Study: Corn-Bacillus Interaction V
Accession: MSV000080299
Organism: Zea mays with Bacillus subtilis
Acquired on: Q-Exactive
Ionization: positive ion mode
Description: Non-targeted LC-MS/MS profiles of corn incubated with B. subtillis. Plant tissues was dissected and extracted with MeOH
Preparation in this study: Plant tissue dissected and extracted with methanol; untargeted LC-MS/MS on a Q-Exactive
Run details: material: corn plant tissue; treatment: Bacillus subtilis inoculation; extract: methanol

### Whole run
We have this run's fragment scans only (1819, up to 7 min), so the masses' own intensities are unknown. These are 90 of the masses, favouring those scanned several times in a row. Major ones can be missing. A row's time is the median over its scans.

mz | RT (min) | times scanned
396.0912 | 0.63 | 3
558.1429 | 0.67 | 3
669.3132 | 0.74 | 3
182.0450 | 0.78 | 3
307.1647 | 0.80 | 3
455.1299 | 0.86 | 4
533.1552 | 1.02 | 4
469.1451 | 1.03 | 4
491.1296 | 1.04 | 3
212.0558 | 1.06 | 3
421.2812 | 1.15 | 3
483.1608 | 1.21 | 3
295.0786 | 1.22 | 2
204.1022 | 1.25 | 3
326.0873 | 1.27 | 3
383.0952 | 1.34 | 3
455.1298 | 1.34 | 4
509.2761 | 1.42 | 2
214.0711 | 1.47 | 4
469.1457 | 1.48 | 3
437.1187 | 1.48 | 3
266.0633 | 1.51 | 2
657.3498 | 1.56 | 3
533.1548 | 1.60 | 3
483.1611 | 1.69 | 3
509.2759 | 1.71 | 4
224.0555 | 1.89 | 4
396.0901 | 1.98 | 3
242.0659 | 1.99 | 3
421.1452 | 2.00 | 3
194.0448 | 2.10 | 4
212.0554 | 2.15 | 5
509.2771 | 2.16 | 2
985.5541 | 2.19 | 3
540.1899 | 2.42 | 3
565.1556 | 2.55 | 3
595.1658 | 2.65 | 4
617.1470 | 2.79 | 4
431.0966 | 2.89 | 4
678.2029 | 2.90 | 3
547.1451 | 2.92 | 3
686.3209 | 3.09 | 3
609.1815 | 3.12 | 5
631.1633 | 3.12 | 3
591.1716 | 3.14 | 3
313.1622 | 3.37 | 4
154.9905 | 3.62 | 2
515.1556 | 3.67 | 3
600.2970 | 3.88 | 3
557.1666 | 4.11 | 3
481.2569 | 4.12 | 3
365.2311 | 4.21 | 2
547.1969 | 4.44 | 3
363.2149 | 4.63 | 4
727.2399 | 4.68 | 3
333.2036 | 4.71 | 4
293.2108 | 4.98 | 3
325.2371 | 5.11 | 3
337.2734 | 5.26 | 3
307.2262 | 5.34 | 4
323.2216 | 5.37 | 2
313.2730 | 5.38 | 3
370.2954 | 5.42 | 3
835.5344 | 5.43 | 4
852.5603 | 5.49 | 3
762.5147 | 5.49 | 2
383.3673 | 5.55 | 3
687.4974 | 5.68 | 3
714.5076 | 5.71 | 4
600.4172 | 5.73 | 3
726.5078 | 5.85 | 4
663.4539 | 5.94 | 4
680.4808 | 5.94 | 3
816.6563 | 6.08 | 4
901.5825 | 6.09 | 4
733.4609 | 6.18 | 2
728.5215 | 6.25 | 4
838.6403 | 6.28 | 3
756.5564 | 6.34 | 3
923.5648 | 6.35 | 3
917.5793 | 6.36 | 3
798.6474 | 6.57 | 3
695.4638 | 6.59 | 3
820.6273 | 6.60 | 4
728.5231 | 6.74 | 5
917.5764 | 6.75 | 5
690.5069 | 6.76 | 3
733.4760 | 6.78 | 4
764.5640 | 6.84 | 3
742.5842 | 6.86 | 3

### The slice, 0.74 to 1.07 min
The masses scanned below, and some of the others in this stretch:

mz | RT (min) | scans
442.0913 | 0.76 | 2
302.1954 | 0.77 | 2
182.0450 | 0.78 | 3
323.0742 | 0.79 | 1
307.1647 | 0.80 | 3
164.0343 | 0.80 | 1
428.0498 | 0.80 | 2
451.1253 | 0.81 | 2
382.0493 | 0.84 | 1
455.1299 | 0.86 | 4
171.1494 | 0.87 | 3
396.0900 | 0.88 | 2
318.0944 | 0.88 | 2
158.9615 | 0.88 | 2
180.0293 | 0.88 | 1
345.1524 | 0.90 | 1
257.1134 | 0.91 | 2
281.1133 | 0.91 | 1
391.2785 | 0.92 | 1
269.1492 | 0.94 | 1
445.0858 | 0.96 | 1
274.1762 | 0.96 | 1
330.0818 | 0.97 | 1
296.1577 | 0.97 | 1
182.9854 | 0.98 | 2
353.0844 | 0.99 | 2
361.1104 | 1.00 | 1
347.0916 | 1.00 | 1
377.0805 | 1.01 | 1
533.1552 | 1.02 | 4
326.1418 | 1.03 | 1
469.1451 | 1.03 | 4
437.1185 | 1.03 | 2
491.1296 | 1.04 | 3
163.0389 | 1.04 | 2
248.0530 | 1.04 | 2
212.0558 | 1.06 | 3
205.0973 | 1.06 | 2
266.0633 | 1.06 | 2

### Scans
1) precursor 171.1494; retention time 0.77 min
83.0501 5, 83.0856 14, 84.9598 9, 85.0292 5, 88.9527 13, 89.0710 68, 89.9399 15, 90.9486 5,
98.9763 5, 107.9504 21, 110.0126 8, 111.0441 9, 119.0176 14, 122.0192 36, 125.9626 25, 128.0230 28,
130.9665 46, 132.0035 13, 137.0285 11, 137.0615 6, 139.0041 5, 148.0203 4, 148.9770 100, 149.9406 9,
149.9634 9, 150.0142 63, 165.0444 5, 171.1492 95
Best ion formula, uncertain: C9H19N2O+. This scan alone may not settle the call. Some main peaks are unassigned, so the spectrum may be mixed.

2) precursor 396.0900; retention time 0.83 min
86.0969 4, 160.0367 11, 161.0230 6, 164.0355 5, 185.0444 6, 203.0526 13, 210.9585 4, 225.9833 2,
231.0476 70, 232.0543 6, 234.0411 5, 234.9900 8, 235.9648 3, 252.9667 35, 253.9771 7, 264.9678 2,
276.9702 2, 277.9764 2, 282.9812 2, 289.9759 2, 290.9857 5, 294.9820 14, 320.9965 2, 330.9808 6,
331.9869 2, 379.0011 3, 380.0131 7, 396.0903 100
Best ion formula, uncertain: C15H19NNaO10+.
Annotated peaks: 396.0903 = precursor | 234.0411 = C11H8NO5+ | 231.0476 = C7H12NaO7+ | 203.0526 = C6H12NaO6+ | 185.0444 = C8H9O5+ | 161.0230 = C9H5O3+ | 160.0367 = C7H7NNaO2+ | 86.0969 = C5H12N+
Possible structures for C15H19NO10 [M+Na]+ (probability): DIMBOA + O-Hex, COc1ccc2c(c1)OC(OC1OC(CO)C(O)C(O)C1O)C(=O)N2O: 11% | COc1ccc2c(c1)OC(O)C(=O)N2OC1OC(CO)C(O)C(O)C1O: 4% | none of these: 85%

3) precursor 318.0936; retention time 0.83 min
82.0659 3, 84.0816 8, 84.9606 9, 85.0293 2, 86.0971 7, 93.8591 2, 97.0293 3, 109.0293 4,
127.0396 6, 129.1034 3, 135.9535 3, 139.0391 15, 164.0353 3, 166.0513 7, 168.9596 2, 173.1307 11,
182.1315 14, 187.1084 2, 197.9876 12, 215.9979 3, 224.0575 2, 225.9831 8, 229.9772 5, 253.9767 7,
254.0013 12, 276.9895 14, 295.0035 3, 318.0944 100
Fragments with one fitting formula: 127.0396 C6H7O3+, 109.0293 C6H5O2+, 97.0293 C5H5O2+, 86.0971 C5H12N+, 85.0293 C4H5O2+, 84.0816 C5H10N+, 82.0659 C5H8N+. Often a marker: 86.0971 (leucine or isoleucine immonium), 84.0816 (lysine or pipecolate immonium); isomers are possible.

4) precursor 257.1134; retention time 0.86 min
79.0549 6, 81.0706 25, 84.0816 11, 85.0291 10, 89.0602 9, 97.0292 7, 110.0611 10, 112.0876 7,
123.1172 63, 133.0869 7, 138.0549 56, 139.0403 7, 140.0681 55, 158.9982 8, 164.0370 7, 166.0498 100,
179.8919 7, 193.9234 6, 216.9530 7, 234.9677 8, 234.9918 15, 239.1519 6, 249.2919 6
Best ion formula, uncertain: C11H17N2O5+.
Annotated peaks: 166.0498 = C8H8NO3+ | 138.0549 = C7H8NO2+ | 133.0869 = C6H13O3+ | 123.1172 = C9H15+ | 110.0611 = C6H8NO+ | 97.0292 = C5H5O2+ | 89.0602 = C4H9O2+ | 85.0291 = C4H5O2+ | 84.0816 = C5H10N+ | 81.0706 = C6H9+ | 79.0549 = C6H7+

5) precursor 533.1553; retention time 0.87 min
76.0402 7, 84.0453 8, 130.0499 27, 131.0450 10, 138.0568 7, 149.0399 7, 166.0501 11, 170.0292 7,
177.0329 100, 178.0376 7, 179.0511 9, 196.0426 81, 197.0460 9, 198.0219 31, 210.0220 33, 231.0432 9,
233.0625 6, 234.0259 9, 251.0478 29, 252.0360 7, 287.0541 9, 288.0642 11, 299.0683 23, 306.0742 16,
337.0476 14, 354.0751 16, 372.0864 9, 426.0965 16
C20H29N4O11S+; most likely C20H28N4O11S as [M+H]+. No structure assigned. Class: Carboxylic acids and derivatives.
Annotated peaks: 426.0965 = C17H20N3O8S+ | 372.0864 = C14H18N3O7S+ | 354.0751 = C14H16N3O6S+ | 306.0742 = C10H16N3O6S+ | 299.0683 = C12H15N2O5S+ | 252.0360 = C7H10NO9+ | 234.0259 = C7H8NO8+ | 210.0220 = C9H8NO3S+ | 198.0219 = C8H8NO3S+ | 196.0426 = C9H10NO2S+ | 170.0292 = C3H8NO7+ | 166.0501 = C8H8NO3+ | 131.0450 = C4H7N2O3+ | 130.0499 = C5H8NO3+ | 84.0453 = C4H6NO+ | 76.0402 = C2H6NO2+

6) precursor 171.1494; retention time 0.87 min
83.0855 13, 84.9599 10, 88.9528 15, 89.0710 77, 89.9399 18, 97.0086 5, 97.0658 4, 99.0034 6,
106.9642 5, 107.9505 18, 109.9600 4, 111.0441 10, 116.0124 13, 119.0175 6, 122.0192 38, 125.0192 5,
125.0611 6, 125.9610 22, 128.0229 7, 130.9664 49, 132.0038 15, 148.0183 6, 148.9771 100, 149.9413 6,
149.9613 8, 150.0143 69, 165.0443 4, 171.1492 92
Best ion formula, uncertain: C9H19N2O+. This scan alone may not settle the call. Some main peaks are unassigned, so the spectrum may be mixed.

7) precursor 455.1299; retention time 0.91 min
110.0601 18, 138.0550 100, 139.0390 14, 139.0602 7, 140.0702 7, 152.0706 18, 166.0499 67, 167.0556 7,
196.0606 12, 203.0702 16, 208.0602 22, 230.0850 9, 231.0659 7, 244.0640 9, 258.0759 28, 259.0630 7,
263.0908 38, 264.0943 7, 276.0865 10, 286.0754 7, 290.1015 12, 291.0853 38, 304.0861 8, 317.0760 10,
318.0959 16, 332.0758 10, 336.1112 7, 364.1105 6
Ranked ion formulas (unconfirmed): C19H23N2O11+, score 0.52. If right, neutral C19H22N2O11, [M+H]+. If C19H23N2O11+: assigned ions: 332.0758 C16H14NO7+, 318.0959 C16H16NO6+, 317.0760 C15H13N2O6+, 291.0853 C15H15O6+, 290.1015 C15H16NO5+, 286.0754 C8H16NO10+, 276.0865 C14H14NO5+, 263.0908 C14H15O5+, 258.0759 C14H12NO4+, 231.0659 C13H11O4+, 208.0602 C10H10NO4+, 203.0702 C12H11O3+, 196.0606 C9H10NO4+, 166.0499 C8H8NO3+, 152.0706 C8H10NO2+, 140.0702 C7H10NO2+, 139.0390 C7H7O3+, 138.0550 C7H8NO2+, 110.0601 C6H8NO+.

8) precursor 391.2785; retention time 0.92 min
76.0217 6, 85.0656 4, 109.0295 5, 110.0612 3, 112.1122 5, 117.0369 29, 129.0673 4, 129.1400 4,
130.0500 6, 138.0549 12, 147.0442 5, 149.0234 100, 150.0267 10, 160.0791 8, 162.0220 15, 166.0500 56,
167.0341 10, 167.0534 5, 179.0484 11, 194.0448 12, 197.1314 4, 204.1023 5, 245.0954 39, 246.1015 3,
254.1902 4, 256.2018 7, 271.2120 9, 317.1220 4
Fragments with one fitting formula: 130.0500 C5H8NO3+, 112.1122 C7H14N+.

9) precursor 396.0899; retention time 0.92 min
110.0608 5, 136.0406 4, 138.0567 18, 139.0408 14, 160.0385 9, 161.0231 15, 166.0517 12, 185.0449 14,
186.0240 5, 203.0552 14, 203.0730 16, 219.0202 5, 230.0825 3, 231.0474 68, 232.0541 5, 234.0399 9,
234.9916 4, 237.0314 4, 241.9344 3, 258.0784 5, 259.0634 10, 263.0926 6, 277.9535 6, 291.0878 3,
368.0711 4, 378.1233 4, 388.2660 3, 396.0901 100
Tentatively DIMBOA + O-Hex, COc1ccc2c(c1)OC(OC1OC(CO)C(O)C(O)C1O)C(=O)N2O or a related isomer (C15H19NO10, [M+Na]+). This scan alone may not settle the call.
Annotated peaks: 396.0901 = precursor | 263.0926 = C14H15O5+ | 234.0399 = C11H8NO5+ | 231.0474 = C7H12NaO7+ | 230.0825 = C13H12NO3+ | 203.0730 = C15H9N+• | 203.0552 = C8H11O6+ | 186.0240 = C3H8NO8+ | 185.0449 = C8H9O5+ | 161.0231 = C9H5O3+ | 160.0385 = C9H6NO2+ | 110.0608 = C6H8NO+

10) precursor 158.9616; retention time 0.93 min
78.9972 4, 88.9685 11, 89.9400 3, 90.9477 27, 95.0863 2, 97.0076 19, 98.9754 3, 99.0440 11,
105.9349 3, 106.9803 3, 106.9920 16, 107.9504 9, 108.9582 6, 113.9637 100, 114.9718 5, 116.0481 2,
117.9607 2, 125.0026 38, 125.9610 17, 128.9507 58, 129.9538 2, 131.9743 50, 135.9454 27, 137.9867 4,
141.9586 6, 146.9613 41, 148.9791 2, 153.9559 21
Reads as salt cluster ion.

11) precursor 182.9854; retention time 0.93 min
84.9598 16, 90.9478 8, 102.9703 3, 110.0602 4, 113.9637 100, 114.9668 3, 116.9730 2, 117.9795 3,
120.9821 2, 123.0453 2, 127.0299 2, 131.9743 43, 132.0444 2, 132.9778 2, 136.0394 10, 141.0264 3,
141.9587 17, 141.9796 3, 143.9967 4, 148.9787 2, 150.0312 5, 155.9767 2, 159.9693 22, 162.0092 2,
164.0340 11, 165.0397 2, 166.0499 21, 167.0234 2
Reads as inorganic or metal-containing ion.

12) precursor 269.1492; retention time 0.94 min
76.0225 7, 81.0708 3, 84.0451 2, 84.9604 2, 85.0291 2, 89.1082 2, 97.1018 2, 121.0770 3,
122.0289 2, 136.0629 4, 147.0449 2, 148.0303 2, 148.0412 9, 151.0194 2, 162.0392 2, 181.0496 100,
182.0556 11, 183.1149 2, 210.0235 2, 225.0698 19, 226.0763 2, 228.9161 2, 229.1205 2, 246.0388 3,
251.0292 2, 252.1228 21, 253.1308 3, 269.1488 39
C13H21N2O4+; most likely C13H20N2O4 as [M+H]+. No structure assigned. Class: Benzene and substituted derivatives.
Annotated peaks: 269.1488 = precursor | 252.1228 = C13H18NO4+ | 181.0496 = C9H9O4+
Possible structures for C13H20N2O4 [M+H]+ (probability): COc1cc(C(=O)NCCCCN)cc(OC)c1O (in silico): 21% | none of these: 79%

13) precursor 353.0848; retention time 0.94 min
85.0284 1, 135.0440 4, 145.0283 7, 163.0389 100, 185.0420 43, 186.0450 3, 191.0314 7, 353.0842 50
[M+Na]+ of C14H18O9; probably Vanillic acid 4-beta-d-glucoside, COc1cc(C(=O)O)ccc1OC1OC(CO)C(O)C(O)C1O or a near isomer.
Annotated peaks: 353.0842 = precursor | 191.0314 = C8H8NaO4+ | 185.0420 = C6H10NaO5+ | 163.0389 = C9H7O3+ | 145.0283 = C9H5O2+
Possible structures for C14H18O9 [M+Na]+ (probability): Vanillic acid 4-beta-d-glucoside, COc1cc(C(=O)O)ccc1OC1OC(CO)C(O)C(O)C1O: 10% | none of these: 90%

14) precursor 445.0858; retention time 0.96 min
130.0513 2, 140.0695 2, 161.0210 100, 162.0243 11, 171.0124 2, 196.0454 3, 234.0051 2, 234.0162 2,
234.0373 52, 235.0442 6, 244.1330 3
Best ion formula, uncertain: C18H18N2NaO10+.
Annotated peaks: 235.0442 = C8H11O8+ | 234.0373 = C9H9NNaO5+ | 161.0210 = C7H6NaO3+

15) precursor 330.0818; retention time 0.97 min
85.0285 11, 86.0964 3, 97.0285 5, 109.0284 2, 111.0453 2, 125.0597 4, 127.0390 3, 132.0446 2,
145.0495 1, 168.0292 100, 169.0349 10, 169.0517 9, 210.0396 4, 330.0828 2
Best ion formula, uncertain: C13H16NO9+.
Annotated peaks: 330.0828 = precursor | 168.0292 = C7H6NO4+ | 97.0285 = C5H5O2+ | 85.0285 = C4H5O2+

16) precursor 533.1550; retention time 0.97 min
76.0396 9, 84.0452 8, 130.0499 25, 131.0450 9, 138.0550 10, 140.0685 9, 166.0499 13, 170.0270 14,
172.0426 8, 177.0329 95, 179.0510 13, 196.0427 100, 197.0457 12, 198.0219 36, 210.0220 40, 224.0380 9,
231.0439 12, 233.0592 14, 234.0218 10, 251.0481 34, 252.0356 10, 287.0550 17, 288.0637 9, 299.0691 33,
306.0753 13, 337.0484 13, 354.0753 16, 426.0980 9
C20H29N4O11S+; most likely C20H28N4O11S as [M+H]+. No structure assigned. Class: Carboxylic acids and derivatives.
Annotated peaks: 354.0753 = C14H16N3O6S+ | 337.0484 = C14H13N2O6S+ | 299.0691 = C12H15N2O5S+ | 288.0637 = C10H14N3O5S+ | 252.0356 = C7H10NO9+ | 224.0380 = C10H10NO3S+ | 210.0220 = C9H8NO3S+ | 198.0219 = C8H8NO3S+ | 196.0427 = C9H10NO2S+ | 179.0510 = C8H9N3S+• | 172.0426 = C7H10NO2S+ | 170.0270 = C7H8NO2S+ | 166.0499 = C8H8NO3+ | 138.0550 = C7H8NO2+ | 131.0450 = C4H7N2O3+ | 130.0499 = C5H8NO3+ | 84.0452 = C4H6NO+ | 76.0396 = C2H6NO2+

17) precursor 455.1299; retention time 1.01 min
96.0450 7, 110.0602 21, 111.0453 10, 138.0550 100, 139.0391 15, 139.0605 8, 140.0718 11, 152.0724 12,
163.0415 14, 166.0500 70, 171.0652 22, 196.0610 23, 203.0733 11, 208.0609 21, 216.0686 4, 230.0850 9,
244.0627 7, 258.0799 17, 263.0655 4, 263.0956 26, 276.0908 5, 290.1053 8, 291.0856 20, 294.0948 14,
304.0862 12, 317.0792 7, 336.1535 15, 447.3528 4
Fragments with one fitting formula: 139.0391 C7H7O3+, 96.0450 C5H6NO+.

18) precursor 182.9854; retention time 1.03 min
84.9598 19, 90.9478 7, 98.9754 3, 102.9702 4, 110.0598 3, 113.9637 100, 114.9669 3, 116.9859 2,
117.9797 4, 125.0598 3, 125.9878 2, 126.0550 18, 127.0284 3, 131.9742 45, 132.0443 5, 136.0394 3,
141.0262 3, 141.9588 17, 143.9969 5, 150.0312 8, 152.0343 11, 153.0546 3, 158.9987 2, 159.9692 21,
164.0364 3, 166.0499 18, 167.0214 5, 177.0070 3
Reads as inorganic or metal-containing ion.

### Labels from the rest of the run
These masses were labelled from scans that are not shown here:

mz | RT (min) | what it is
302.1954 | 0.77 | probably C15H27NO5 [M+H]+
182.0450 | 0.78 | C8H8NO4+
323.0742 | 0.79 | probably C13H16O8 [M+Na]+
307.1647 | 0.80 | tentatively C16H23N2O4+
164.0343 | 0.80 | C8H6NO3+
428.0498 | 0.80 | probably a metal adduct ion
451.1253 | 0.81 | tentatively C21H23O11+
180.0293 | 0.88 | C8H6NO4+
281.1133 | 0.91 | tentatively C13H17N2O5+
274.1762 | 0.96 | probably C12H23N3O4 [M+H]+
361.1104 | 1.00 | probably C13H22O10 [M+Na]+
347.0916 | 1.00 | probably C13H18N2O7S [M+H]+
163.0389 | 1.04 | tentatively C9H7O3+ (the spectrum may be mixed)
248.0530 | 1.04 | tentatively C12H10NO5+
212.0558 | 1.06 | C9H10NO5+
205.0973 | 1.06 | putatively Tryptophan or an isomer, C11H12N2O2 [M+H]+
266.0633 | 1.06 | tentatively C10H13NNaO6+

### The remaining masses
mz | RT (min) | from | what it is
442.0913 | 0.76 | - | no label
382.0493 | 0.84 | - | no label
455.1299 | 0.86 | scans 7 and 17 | no label
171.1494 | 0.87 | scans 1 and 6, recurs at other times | tentatively C9H19N2O+ (the spectrum may be mixed) (perhaps background, or a peak's tail)
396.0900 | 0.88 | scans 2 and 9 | tentatively DIMBOA + O-Hex or an isomer, C15H19NO10 [M+Na]+
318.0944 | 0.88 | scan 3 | no label
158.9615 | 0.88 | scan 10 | probably a salt cluster ion
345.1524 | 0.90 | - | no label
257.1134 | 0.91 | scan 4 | tentatively C11H17N2O5+
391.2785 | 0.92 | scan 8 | no label
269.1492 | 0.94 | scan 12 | probably C13H20N2O4 [M+H]+
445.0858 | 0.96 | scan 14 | tentatively C18H18N2NaO10+
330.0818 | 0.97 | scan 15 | tentatively C13H16NO9+
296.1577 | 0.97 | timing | probably [M+Na]+ of the molecule that gives 274.1762 (C12H23N3O4)
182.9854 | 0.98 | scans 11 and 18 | probably an inorganic or metal-containing ion
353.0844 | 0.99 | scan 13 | likely Vanillic acid 4-beta-d-glucoside or an isomer, C14H18O9 [M+Na]+
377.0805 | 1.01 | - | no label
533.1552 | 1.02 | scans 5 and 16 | probably C20H28N4O11S [M+H]+
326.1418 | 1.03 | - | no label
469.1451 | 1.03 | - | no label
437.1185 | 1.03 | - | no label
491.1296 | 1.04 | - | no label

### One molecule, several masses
- At 0.96 min, 2 masses probably come from one molecule, C12H23N3O4: 274.1762 [M+H]+ and 296.1577 [M+Na]+.